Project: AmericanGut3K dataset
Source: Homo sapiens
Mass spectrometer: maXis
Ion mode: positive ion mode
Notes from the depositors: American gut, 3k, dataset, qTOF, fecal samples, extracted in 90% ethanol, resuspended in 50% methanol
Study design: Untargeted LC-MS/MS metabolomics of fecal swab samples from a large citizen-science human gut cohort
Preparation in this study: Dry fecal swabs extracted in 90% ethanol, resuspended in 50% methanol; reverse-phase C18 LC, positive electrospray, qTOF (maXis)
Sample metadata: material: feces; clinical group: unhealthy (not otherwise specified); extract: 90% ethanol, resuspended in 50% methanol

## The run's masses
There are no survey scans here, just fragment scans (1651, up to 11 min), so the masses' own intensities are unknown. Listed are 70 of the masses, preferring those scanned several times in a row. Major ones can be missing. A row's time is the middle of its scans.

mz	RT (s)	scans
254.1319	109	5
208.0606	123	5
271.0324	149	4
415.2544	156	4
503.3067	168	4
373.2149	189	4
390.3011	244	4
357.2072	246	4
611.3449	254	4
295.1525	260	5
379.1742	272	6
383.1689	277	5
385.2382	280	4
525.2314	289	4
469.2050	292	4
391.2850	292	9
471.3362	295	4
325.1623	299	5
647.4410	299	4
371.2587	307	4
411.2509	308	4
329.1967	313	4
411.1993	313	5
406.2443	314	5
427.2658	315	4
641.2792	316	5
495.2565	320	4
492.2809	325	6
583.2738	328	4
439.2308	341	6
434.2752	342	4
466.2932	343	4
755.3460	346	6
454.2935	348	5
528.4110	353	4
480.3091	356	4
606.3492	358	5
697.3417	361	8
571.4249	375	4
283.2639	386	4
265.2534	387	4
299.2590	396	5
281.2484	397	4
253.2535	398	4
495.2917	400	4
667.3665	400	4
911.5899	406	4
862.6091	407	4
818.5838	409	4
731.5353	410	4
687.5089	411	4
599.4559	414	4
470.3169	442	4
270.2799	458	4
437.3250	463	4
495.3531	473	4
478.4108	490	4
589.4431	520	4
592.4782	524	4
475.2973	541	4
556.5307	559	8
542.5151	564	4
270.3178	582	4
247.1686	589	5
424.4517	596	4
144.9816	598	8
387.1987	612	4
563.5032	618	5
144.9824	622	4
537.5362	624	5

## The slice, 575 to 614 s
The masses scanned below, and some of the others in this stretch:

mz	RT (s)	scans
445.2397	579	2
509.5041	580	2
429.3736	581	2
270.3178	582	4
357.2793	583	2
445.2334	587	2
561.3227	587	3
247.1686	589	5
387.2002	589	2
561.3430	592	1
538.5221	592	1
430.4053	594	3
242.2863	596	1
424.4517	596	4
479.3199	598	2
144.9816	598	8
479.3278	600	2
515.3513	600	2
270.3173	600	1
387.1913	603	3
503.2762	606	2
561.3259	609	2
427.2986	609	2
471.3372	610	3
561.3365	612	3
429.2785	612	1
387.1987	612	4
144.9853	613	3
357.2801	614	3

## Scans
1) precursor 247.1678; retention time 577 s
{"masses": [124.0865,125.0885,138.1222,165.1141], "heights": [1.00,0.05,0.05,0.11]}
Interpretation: Ion formula probably C12H19N6+. This scan alone may not settle the call. Confidence 0.72.
Fragment ions: m/z 124.0865 C6H10N3+ | m/z 165.1141 C8H13N4+ (C4H6N2 lost)

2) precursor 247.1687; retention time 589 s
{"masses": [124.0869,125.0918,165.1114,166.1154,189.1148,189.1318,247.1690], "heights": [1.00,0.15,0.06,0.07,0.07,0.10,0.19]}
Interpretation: Ion formula probably C16H23O2+. This scan alone may not settle the call.

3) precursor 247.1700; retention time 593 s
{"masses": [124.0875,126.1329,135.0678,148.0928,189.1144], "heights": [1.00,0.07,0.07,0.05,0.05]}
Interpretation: Ion formula probably C16H23O2+. This scan alone may not settle the call.

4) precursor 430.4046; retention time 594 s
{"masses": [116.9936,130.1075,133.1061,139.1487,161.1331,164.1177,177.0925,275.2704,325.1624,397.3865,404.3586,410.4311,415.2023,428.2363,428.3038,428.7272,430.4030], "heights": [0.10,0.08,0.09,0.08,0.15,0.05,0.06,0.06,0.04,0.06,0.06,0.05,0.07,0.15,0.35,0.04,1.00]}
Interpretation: Ion formula probably C29H52NO+. This scan alone may not settle the call.

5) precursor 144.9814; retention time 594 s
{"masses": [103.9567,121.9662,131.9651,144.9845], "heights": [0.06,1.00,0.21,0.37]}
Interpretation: Reads as inorganic or metal-containing ion. Confidence 0.80.

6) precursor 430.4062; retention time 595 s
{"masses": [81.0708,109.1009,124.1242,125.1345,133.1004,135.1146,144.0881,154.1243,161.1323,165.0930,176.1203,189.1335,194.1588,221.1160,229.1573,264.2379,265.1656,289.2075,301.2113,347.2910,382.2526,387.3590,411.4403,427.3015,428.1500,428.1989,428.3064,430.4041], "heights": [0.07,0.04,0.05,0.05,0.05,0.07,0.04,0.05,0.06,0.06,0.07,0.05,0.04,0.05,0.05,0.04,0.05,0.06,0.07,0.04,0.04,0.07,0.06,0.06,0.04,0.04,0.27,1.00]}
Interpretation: Ion formula probably C29H52NO+. This scan alone may not settle the call.

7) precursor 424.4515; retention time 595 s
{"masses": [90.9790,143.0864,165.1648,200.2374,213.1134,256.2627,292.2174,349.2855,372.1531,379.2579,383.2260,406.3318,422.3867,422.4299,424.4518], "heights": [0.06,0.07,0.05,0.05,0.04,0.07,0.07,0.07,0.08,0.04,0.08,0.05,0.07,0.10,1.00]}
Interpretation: Ion formula probably C28H58NO+. This scan alone may not settle the call.

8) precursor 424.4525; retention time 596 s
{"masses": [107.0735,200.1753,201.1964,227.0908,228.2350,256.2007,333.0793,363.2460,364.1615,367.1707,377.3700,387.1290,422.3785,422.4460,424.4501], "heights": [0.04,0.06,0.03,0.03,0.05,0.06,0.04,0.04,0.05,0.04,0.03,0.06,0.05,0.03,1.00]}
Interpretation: Ion formula probably C28H58NO+. This scan alone may not settle the call.

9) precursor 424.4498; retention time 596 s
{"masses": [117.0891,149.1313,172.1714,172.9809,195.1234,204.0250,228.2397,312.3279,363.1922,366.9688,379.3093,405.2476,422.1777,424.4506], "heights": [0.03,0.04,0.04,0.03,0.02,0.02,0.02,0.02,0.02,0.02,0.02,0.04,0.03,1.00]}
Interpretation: Ion formula probably C28H58NO+. This scan alone may not settle the call.

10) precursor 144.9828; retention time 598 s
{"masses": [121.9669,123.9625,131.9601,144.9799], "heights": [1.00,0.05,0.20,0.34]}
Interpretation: Reads as inorganic or metal-containing ion. Confidence 0.80.

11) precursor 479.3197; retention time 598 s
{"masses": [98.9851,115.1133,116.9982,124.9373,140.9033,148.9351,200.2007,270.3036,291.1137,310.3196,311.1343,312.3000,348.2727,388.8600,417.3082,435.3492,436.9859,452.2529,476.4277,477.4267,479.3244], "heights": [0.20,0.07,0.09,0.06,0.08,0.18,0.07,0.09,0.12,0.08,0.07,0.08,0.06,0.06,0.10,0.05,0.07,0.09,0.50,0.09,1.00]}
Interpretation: Ion formula probably C28H47O4S+. This scan alone may not settle the call.

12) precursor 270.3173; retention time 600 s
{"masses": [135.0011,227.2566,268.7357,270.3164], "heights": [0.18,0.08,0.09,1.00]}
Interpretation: Ion formula probably C18H40N+. This scan alone may not settle the call.

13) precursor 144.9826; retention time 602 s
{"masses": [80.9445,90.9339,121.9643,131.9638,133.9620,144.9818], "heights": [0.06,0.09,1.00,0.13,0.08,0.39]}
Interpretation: Ion formula probably C5H2N2NaS+. This scan alone may not settle the call. Much of the strong signal is not assigned to this ion.

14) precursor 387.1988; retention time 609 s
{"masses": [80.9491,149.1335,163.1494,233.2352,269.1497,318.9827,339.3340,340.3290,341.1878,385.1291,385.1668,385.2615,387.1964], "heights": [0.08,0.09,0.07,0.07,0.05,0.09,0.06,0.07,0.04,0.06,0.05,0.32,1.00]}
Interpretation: Low-mass fragments fit 163.1494 C12H19+, 149.1335 C11H17+.

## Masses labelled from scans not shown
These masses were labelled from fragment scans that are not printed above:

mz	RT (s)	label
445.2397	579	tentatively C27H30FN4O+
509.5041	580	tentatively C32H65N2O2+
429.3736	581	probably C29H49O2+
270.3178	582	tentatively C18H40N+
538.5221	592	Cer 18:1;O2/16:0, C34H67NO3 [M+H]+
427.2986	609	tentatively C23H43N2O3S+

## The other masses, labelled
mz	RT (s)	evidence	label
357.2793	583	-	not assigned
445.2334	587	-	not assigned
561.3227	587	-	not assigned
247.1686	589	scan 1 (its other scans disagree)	tentatively C12H19N6+
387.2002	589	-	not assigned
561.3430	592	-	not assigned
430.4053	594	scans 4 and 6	tentatively C29H52NO+
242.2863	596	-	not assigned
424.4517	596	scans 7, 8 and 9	tentatively C28H58NO+
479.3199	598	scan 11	tentatively C28H47O4S+
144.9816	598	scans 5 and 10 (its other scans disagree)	probably an inorganic or metal-containing ion
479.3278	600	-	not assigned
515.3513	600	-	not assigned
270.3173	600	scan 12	tentatively C18H40N+
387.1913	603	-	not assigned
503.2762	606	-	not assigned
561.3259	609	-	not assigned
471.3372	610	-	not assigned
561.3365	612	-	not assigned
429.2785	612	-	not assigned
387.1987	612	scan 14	not assigned
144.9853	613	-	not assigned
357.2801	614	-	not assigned